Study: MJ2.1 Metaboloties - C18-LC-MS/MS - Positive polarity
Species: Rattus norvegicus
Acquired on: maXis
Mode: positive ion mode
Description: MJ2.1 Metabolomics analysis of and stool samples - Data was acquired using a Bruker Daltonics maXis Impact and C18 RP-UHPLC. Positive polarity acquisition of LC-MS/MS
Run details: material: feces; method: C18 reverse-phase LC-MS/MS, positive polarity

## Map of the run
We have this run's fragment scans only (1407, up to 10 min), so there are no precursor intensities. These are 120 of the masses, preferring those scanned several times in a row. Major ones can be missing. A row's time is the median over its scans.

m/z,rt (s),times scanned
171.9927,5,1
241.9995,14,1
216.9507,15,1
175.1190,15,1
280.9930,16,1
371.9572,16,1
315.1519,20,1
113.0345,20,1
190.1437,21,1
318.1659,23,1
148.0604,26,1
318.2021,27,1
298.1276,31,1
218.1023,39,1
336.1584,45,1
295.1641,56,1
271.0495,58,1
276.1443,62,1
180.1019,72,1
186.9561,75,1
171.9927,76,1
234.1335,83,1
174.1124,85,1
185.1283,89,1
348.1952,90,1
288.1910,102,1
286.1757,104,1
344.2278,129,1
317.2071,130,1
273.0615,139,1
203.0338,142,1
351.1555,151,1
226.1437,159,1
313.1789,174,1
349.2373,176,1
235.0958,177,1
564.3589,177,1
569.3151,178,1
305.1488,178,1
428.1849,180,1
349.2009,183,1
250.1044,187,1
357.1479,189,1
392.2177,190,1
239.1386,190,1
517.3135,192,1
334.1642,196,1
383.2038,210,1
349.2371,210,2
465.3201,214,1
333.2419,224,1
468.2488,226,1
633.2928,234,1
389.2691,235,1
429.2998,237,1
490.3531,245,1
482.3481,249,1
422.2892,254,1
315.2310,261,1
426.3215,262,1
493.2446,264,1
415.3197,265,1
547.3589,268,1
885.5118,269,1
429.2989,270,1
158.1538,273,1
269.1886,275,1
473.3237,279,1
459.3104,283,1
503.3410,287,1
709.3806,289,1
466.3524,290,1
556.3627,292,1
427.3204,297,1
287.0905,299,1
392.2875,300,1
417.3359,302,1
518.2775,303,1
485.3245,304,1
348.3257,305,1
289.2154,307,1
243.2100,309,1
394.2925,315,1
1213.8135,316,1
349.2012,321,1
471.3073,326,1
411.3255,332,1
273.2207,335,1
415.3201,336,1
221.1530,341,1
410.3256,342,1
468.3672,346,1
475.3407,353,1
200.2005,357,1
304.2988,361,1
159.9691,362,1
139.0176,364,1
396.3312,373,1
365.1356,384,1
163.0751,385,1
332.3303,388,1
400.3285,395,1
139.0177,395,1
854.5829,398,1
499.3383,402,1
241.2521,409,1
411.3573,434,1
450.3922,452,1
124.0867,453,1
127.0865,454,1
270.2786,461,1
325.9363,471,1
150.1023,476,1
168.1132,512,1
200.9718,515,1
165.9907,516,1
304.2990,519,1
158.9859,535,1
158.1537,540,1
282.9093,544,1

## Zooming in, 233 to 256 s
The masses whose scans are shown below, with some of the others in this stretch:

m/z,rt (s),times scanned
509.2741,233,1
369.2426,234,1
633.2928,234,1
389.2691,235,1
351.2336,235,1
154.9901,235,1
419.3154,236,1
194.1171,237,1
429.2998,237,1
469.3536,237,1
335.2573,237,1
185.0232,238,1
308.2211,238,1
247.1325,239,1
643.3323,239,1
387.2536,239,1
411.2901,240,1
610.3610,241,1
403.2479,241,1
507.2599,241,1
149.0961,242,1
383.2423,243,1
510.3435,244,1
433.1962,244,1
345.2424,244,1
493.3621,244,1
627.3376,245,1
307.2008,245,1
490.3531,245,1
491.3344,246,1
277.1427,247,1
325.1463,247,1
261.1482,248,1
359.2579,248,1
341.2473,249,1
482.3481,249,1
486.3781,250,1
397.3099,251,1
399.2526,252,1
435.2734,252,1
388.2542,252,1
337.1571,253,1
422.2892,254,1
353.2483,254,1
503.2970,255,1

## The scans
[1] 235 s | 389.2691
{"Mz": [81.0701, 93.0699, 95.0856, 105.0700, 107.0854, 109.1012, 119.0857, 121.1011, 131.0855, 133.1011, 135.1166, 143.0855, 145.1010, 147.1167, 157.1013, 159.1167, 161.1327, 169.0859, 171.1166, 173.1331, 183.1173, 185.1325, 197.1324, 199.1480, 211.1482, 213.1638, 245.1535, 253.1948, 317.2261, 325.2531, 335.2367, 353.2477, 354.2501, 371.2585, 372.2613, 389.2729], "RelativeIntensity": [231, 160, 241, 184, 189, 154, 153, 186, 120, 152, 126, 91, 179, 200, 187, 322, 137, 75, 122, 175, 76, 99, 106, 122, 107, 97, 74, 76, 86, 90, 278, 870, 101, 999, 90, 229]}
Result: C24H37O4+; most likely C24H40O6 as [M+H-2H2O]+. No structure assigned. Likely class: Steroids and steroid derivatives.
Assigned peaks:
  389.2729 precursor
  371.2585 C24H35O3+
  353.2477 C24H33O2+
  335.2367 C24H31O+
  325.2531 C23H33O+
  317.2261 C24H29+
  253.1948 C19H25+
  245.1535 C16H21O2+
  213.1638 C16H21+
  211.1482 C16H19+
  199.1480 C15H19+
  197.1324 C15H17+
  185.1325 C14H17+
  183.1173 C14H15+
  173.1331 C13H17+
  171.1166 C13H15+
  169.0859 C9H13O3+
  161.1327 C12H17+
  159.1167 C12H15+
  157.1013 C12H13+
  147.1167 C11H15+
  145.1010 C11H13+
  143.0855 C11H11+
  135.1166 C10H15+
  133.1011 C10H13+
  131.0855 C10H11+
  121.1011 C9H13+
  119.0857 C9H11+
  109.1012 C8H13+
  107.0854 C8H11+
  105.0700 C8H9+
  95.0856 C7H11+
  93.0699 C7H9+
  81.0701 C6H9+
Possible structures (probability):
  3beta,7alpha,12alpha-Trihydroxychol-5-en-24-oic Acid, CC(CCC(=O)O)C1CCC2C3C(O)C=C4CC(O)CCC4(C)C3CC(O)C12C as [M+H-H2O]+ (0.11)
  CC(CCC(=O)O)C1CCC2C3C(O)C(O)C4CC(O)CCC4(C)C3CC(O)C12C as [M+H-2H2O]+ (0.05)
  CC(CCC(=O)O)C1CCC2C3C(=O)C(O)C4CC(O)CCC4(C)C3CCC12C as [M+H-H2O]+ (0.04)
  not listed (0.80)

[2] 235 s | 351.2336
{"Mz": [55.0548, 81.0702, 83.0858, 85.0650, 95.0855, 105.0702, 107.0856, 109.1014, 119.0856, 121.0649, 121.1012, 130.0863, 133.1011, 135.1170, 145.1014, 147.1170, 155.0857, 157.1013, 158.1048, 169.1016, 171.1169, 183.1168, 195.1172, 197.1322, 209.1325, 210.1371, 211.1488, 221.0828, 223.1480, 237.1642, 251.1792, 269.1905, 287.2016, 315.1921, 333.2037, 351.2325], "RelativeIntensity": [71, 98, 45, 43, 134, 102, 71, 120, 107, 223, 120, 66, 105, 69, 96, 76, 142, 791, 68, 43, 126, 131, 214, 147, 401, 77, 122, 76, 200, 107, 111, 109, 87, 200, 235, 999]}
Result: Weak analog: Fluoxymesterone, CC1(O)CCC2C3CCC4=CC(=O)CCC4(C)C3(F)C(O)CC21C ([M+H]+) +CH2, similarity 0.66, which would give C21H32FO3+. By mass alone: 171.1169 C13H15+, 169.1016 C13H13+, 157.1013 C12H13+, 155.0857 C12H11+, 147.1170 C11H15+, 145.1014 C11H13+, 135.1170 C10H15+, 133.1011 C10H13+, 130.0863 C6H12NO2+, 121.1012 C9H13+, 121.0649 C8H9O+, 119.0856 C9H11+, 109.1014 C8H13+, 107.0856 C8H11+, 105.0702 C8H9+, 95.0855 C7H11+, 85.0650 C5H9O+, 83.0858 C6H11+, 81.0702 C6H9+, 55.0548 C4H7+.

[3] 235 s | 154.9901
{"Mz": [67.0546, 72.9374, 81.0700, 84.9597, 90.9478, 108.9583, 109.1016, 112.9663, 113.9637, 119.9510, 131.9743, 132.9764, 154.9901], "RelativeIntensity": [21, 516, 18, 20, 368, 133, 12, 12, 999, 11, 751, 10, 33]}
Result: Likely inorganic or metal-containing ion.

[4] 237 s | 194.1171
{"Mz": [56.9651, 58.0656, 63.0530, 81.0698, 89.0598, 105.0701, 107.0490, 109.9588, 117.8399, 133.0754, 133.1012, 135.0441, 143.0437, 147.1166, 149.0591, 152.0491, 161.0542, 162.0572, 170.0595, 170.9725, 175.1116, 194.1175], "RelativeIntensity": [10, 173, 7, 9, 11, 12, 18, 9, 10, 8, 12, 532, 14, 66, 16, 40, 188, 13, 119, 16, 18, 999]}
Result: Tentatively (4-carboxyphenyl)methyl-trimethylazanium, C[N+](C)(C)Cc1ccc(C(=O)O)cc1 (C11H16NO2, [M]+).
Assigned peaks:
  194.1175 precursor
  135.0441 C8H7O2+
  58.0656 C3H8N+
Possible structures for C11H16NO2 [M]+ (probability):
  (4-carboxyphenyl)methyl-trimethylazanium, C[N+](C)(C)Cc1ccc(C(=O)O)cc1 (0.52)
  (3-carboxyphenyl)methyl-trimethylazanium, C[N+](C)(C)Cc1cccc(C(=O)O)c1 (0.06)
  not listed (0.42)

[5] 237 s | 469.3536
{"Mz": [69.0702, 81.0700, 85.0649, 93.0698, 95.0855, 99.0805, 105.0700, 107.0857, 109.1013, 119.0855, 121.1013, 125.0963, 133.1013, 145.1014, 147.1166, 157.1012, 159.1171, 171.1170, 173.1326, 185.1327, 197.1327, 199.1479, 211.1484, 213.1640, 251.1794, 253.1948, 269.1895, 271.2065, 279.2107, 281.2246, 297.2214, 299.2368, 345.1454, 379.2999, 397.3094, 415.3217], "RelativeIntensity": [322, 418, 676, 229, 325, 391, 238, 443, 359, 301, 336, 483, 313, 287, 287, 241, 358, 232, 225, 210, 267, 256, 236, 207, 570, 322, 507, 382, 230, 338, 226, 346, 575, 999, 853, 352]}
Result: Tentative composition C27H49O6+. Another ion of the same compound would help confirm this.
Assigned peaks:
  415.3217 C27H43O3+
  397.3094 C27H41O2+
  379.2999 C27H39O+
  253.1948 C19H25+
  251.1794 C19H23+
  213.1640 C16H21+
  211.1484 C16H19+
  199.1479 C15H19+
  197.1327 C15H17+
  185.1327 C14H17+
  173.1326 C13H17+
  171.1170 C13H15+
  159.1171 C12H15+
  157.1012 C12H13+
  147.1166 C11H15+
  145.1014 C11H13+
  133.1013 C10H13+
  125.0963 C8H13O+
  121.1013 C9H13+
  119.0855 C9H11+
  109.1013 C8H13+
  107.0857 C8H11+
  105.0700 C8H9+
  99.0805 C6H11O+
  95.0855 C7H11+
  93.0698 C7H9+
  85.0649 C5H9O+
  81.0700 C6H9+
  69.0702 C5H9+

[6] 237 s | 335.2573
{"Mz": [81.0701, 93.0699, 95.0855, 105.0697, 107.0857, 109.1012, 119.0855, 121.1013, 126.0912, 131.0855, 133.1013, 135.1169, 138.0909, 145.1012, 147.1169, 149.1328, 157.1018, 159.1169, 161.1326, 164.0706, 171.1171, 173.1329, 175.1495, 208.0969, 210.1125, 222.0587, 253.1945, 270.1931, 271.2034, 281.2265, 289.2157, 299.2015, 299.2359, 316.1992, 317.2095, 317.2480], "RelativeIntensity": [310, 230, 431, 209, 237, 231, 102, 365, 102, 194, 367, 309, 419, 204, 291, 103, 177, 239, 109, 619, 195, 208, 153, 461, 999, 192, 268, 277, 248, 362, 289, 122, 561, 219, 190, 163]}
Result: The ion is C21H35O3+. Likely class: Steroids and steroid derivatives.
Assigned peaks:
  317.2480 C21H33O2+
  299.2359 C21H31O+
  289.2157 C19H29O2+
  281.2265 C21H29+
  253.1945 C19H25+
  173.1329 C13H17+
  171.1171 C13H15+
  161.1326 C12H17+
  159.1169 C12H15+
  157.1018 C12H13+
  149.1328 C11H17+
  147.1169 C11H15+
  145.1012 C11H13+
  135.1169 C10H15+
  133.1013 C10H13+
  131.0855 C10H11+
  121.1013 C9H13+
  119.0855 C9H11+
  109.1012 C8H13+
  107.0857 C8H11+
  105.0697 C8H9+
  95.0855 C7H11+
  93.0699 C7H9+
  81.0701 C6H9+
Possible structures for C21H34O3 [M+H]+ (probability):
  CC(=O)C1(O)CCC2C3CCC4CC(O)CCC4(C)C3CCC21C (0.13)
  CC(=O)C1CCC2C3CC(O)C4CC(O)CCC4(C)C3CCC12C (0.12)
  not listed (0.75)

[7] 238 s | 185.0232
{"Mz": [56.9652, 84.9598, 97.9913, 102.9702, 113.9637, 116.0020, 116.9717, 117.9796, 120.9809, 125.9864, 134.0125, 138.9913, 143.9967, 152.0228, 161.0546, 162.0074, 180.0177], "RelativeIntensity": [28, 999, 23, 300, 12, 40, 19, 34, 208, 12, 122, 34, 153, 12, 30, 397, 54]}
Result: Likely calcium adduct ion: CaC5H9N2O3+.

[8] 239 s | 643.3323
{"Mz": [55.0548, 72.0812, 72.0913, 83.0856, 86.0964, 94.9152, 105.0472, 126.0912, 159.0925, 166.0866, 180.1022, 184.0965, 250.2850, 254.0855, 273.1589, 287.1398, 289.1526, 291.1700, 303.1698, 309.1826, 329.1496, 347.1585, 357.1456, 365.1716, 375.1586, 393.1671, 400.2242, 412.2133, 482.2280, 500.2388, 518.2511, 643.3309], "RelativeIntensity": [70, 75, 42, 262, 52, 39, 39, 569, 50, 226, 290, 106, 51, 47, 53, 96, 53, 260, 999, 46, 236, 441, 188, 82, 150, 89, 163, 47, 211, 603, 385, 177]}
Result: C33H47N4O9+; most likely C33H46N4O9 as [M+H]+. No structure assigned.
Assigned peaks:
  643.3309 precursor
  500.2388 C26H34N3O7+
  482.2280 C26H32N3O6+
  412.2133 C24H30NO5+
  393.1671 C19H25N2O7+
  375.1586 C24H23O4+
  365.1716 C18H25N2O6+
  357.1456 C19H21N2O5+
  347.1585 C18H23N2O5+
  329.1496 C18H21N2O4+
  303.1698 C17H23N2O3+
  291.1700 C16H23N2O3+
  287.1398 C16H19N2O3+
  273.1589 C16H21N2O2+
  184.0965 C9H14NO3+
  180.1022 C10H14NO2+
  166.0866 C9H12NO2+
  159.0925 C10H11N2+
  126.0912 C7H12NO+
  86.0964 C5H12N+
  83.0856 C6H11+
  72.0812 C4H10N+
  55.0548 C4H7+

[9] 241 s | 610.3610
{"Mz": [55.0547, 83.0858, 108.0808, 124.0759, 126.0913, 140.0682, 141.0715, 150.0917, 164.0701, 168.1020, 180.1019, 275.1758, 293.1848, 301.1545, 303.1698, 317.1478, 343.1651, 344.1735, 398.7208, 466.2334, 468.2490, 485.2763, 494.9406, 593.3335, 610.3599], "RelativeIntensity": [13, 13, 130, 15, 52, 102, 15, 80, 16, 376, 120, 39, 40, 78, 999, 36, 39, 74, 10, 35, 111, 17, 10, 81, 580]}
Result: Tentatively Urobilinogen, CCC1=C(C)C(Cc2[nH]c(Cc3[nH]c(CC4NC(=O)C(C)=C4CC)c(C)c3CCC(=O)O)c(CCC(=O)O)c2C)NC1=O (C33H44N4O6, [M+NH4]+). Likely class: Tetrapyrroles and derivatives.
Assigned peaks:
  610.3599 precursor
  593.3335 C33H45N4O6+
  468.2490 C26H34N3O5+
  303.1698 C17H23N2O3+
  301.1545 C17H21N2O3+
  180.1019 C10H14NO2+
  168.1020 C9H14NO2+
  150.0917 C9H12NO+
  126.0913 C7H12NO+
  108.0808 C7H10N+
Possible structures for C33H44N4O6 [M+NH4]+ (probability):
  Urobilinogen, CCC1=C(C)C(Cc2[nH]c(Cc3[nH]c(CC4NC(=O)C(C)=C4CC)c(C)c3CCC(=O)O)c(CCC(=O)O)c2C)NC1=O (0.69)
  not listed (0.31)

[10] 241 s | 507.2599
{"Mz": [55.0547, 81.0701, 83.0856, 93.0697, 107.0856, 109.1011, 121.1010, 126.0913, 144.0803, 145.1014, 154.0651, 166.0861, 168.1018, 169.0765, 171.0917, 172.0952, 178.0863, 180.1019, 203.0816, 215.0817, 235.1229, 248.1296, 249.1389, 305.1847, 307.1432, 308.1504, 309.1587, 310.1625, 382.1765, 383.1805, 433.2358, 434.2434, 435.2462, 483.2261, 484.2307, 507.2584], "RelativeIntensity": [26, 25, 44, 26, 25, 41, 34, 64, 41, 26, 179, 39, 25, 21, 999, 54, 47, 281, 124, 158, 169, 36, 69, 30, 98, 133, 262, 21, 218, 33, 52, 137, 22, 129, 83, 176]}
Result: Tentative composition C28H35N4O5+.
Assigned peaks:
  507.2584 precursor
  434.2434 C26H32N3O3+
  382.1765 C21H24N3O4+
  309.1587 C19H21N2O2+
  308.1504 C16H22NO5+
  307.1432 C19H19N2O2+
  249.1389 C17H17N2+
  235.1229 C16H15N2+
  215.0817 C12H11N2O2+
  203.0816 C11H11N2O2+
  180.1019 C10H14NO2+
  178.0863 C10H12NO2+
  171.0917 C11H11N2+
  154.0651 C11H8N+
  144.0803 C10H10N+
  126.0913 C7H12NO+
  109.1011 C8H13+
  83.0856 C6H11+

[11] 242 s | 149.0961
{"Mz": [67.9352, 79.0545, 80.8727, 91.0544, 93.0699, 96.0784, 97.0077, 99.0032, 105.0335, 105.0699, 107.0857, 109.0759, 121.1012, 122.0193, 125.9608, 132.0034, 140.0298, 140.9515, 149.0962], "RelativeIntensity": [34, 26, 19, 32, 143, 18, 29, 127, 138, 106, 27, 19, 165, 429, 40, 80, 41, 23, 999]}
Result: The ion is C10H13O+.

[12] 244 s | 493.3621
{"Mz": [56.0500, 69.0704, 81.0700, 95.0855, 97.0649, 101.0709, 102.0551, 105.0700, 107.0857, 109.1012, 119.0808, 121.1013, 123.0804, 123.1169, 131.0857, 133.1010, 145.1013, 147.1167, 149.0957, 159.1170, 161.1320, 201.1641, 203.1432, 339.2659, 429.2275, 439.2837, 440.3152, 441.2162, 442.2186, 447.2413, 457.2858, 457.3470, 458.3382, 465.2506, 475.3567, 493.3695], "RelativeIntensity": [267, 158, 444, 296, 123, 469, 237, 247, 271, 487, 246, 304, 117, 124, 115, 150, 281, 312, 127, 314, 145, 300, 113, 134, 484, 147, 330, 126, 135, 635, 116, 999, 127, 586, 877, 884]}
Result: By mass alone: 161.1320 C12H17+, 159.1170 C12H15+, 147.1167 C11H15+, 145.1013 C11H13+, 133.1010 C10H13+, 131.0857 C10H11+, 123.1169 C9H15+, 123.0804 C8H11O+, 121.1013 C9H13+, 119.0808 C4H11N2O2+, 109.1012 C8H13+, 107.0857 C8H11+, 105.0700 C8H9+, 102.0551 C4H8NO2+, 101.0709 C4H9N2O+, 97.0649 C6H9O+, 95.0855 C7H11+, 81.0700 C6H9+, 69.0704 C5H9+, 56.0500 C3H6N+.

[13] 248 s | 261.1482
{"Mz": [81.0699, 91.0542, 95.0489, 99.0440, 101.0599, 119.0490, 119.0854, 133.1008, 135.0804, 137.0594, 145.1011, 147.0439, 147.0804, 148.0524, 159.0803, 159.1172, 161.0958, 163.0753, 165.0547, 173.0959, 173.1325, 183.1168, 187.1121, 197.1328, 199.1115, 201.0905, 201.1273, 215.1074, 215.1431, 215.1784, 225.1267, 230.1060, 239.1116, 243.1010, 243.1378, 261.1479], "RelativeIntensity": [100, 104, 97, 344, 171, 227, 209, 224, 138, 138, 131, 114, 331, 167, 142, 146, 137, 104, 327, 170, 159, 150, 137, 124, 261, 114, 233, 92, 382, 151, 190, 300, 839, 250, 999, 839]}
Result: Tentative composition C16H21O3+. The call may need more than this one scan.
Assigned peaks:
  261.1479 precursor
  243.1378 C16H19O2+
  225.1267 C16H17O+
  215.1431 C15H19O+
  215.1074 C14H15O2+
  201.1273 C14H17O+
  201.0905 C13H13O2+
  199.1115 C14H15O+
  197.1328 C15H17+
  187.1121 C13H15O+
  183.1168 C14H15+
  173.1325 C13H17+
  173.0959 C12H13O+
  165.0547 C9H9O3+
  163.0753 C10H11O2+
  161.0958 C11H13O+
  159.1172 C12H15+
  159.0803 C11H11O+
  148.0524 C9H8O2+•
  147.0804 C10H11O+
  147.0439 C9H7O2+
  145.1011 C11H13+
  137.0594 C8H9O2+
  135.0804 C9H11O+
  133.1008 C10H13+
  119.0854 C9H11+
  119.0490 C8H7O+
  101.0599 C5H9O2+
  99.0440 C5H7O2+
  95.0489 C6H7O+
  91.0542 C7H7+
  81.0699 C6H9+

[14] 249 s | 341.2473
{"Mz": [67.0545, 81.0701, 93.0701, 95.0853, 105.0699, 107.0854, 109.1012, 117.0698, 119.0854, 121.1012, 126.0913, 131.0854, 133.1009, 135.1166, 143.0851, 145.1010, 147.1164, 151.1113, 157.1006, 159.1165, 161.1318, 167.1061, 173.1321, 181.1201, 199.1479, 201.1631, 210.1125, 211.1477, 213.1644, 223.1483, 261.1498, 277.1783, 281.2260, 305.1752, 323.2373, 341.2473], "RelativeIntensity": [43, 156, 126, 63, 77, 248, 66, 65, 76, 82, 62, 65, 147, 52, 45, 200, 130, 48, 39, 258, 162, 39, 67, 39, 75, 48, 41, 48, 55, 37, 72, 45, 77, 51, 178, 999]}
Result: C23H33O2+; most likely C23H36O4 as [M+H-2H2O]+. No structure assigned. Likely class: Steroids and steroid derivatives.
Assigned peaks:
  341.2473 precursor
  323.2373 C23H31O+
  281.2260 C21H29+
  223.1483 C17H19+
  213.1644 C16H21+
  211.1477 C16H19+
  201.1631 C15H21+
  199.1479 C15H19+
  173.1321 C13H17+
  167.1061 C10H15O2+
  161.1318 C12H17+
  159.1165 C12H15+
  157.1006 C12H13+
  151.1113 C10H15O+
  147.1164 C11H15+
  145.1010 C11H13+
  143.0851 C11H11+
  135.1166 C10H15+
  133.1009 C10H13+
  131.0854 C10H11+
  121.1012 C9H13+
  119.0854 C9H11+
  117.0698 C9H9+
  109.1012 C8H13+
  107.0854 C8H11+
  105.0699 C8H9+
  95.0853 C7H11+
  93.0701 C7H9+
  81.0701 C6H9+
  67.0545 C5H7+

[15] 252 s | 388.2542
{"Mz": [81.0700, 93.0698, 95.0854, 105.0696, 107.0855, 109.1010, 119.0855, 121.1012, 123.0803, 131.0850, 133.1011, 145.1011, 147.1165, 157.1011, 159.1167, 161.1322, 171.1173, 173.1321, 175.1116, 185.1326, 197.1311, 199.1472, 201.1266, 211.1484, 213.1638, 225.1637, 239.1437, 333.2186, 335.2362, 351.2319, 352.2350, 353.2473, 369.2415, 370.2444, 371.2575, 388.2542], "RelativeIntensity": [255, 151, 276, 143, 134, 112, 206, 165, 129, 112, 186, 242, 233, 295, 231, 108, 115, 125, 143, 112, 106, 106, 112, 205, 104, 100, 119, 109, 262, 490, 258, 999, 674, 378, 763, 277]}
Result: Mass differences fit H2O to 370.2444. By mass alone: 173.1321 C13H17+, 171.1173 C13H15+, 161.1322 C12H17+, 159.1167 C12H15+, 157.1011 C12H13+, 147.1165 C11H15+, 145.1011 C11H13+, 133.1011 C10H13+, 131.0850 C10H11+, 123.0803 C8H11O+, 121.1012 C9H13+, 119.0855 C9H11+, 109.1010 C8H13+, 107.0855 C8H11+, 105.0696 C8H9+, 95.0854 C7H11+, 93.0698 C7H9+, 81.0700 C6H9+.

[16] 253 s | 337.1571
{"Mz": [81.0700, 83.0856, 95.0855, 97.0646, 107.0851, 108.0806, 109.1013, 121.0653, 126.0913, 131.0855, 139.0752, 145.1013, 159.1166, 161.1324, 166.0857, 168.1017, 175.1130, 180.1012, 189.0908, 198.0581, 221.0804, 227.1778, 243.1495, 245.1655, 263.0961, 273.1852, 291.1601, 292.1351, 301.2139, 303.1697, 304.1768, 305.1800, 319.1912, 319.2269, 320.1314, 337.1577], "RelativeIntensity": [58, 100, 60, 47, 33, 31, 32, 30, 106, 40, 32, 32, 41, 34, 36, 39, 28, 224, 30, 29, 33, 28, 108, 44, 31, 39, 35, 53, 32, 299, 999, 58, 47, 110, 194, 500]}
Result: Formula candidates: C17H25N2O3S+ 0.72. The first would be C17H24N2O3S as [M+H]+. Assuming C17H25N2O3S+: assigned product ions: 320.1314 C17H22NO3S+, 303.1697 C17H23N2O3+, 292.1351 C16H22NO2S+, 245.1655 C15H21N2O+, 243.1495 C15H19N2O+, 180.1012 C10H14NO2+, 159.1166 C12H15+, 131.0855 C10H11+, 126.0913 C7H12NO+, 97.0646 C6H9O+, 95.0855 C7H11+, 83.0856 C6H11+, 81.0700 C6H9+. Mass differences fit NH3 to 320.1314, H2S to 303.1697.

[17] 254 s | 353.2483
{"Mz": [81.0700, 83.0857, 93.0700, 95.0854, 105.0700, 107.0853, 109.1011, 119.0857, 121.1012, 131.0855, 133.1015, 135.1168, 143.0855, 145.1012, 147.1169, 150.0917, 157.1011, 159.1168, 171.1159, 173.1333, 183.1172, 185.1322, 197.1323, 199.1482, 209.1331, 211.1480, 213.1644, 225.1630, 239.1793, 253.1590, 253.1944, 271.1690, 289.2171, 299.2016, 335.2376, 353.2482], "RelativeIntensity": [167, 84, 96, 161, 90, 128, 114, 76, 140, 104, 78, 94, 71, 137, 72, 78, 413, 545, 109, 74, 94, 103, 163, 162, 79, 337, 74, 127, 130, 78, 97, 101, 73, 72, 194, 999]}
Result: The ion is C24H33O2+.
Assigned peaks:
  353.2482 precursor
  335.2376 C24H31O+
  299.2016 C20H27O2+
  289.2171 C19H29O2+
  271.1690 C18H23O2+
  253.1944 C19H25+
  253.1590 C18H21O+
  239.1793 C18H23+
  225.1630 C17H21+
  213.1644 C16H21+
  211.1480 C16H19+
  209.1331 C16H17+
  199.1482 C15H19+
  197.1323 C15H17+
  185.1322 C14H17+
  183.1172 C14H15+
  173.1333 C13H17+
  171.1159 C13H15+
  159.1168 C12H15+
  157.1011 C12H13+
  147.1169 C11H15+
  145.1012 C11H13+
  143.0855 C11H11+
  135.1168 C10H15+
  133.1015 C10H13+
  131.0855 C10H11+
  121.1012 C9H13+
  119.0857 C9H11+
  109.1011 C8H13+
  107.0853 C8H11+
  105.0700 C8H9+
  95.0854 C7H11+
  93.0700 C7H9+
  83.0857 C6H11+
  81.0700 C6H9+

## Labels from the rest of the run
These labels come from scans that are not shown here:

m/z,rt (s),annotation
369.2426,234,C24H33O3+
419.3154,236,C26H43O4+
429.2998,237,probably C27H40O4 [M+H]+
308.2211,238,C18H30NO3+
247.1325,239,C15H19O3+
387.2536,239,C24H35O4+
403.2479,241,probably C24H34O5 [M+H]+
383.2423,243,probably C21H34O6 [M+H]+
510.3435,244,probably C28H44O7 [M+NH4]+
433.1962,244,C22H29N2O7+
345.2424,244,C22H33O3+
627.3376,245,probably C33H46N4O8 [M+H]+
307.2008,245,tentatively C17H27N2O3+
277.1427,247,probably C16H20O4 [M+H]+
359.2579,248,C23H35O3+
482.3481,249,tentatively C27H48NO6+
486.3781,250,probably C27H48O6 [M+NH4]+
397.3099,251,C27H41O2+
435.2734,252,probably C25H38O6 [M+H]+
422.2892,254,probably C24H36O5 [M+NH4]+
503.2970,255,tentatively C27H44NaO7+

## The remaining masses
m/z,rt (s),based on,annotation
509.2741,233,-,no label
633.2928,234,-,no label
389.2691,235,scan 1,probably C24H40O6 [M+H-2H2O]+
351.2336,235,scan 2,no label
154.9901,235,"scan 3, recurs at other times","probably an inorganic or metal-containing ion (perhaps background, or a peak's tail)"
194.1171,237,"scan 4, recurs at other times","tentatively (4-carboxyphenyl)methyl-trimethylazanium, C11H16NO2 [M]+, usually a lab contaminant (perhaps background, or a peak's tail)"
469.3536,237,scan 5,tentatively C27H49O6+
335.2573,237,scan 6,C21H35O3+
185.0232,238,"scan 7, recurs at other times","probably a calcium adduct ion (perhaps background, or a peak's tail)"
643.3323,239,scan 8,probably C33H46N4O9 [M+H]+
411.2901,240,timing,probably [M+H-H2O]+ of the molecule that gives 429.2998 (C27H40O4)
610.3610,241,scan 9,"tentatively Urobilinogen, C33H44N4O6 [M+NH4]+"
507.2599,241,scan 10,tentatively C28H35N4O5+
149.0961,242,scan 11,probably C10H13O+
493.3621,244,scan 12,no label
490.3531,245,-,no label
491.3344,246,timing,probably [M+Na]+ of the molecule that gives 486.3781 (C27H48O6)
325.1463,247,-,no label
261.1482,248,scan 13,tentatively C16H21O3+
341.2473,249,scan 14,probably C23H36O4 [M+H-2H2O]+
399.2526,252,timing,probably [M+H-2H2O]+ of the molecule that gives 435.2734 (C25H38O6)
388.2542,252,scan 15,no label
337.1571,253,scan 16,no label
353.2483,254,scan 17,C24H33O2+

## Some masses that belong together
- At 237 s, 2 masses probably come from one molecule, C27H40O4: 429.2998 [M+H]+ and 411.2901 [M+H-H2O]+.
- At 250 s, 2 masses probably come from one molecule, C27H48O6: 486.3781 [M+NH4]+ and 491.3344 [M+Na]+.
- At 252 s, 2 masses probably come from one molecule, C25H38O6: 435.2734 [M+H]+ and 399.2526 [M+H-2H2O]+.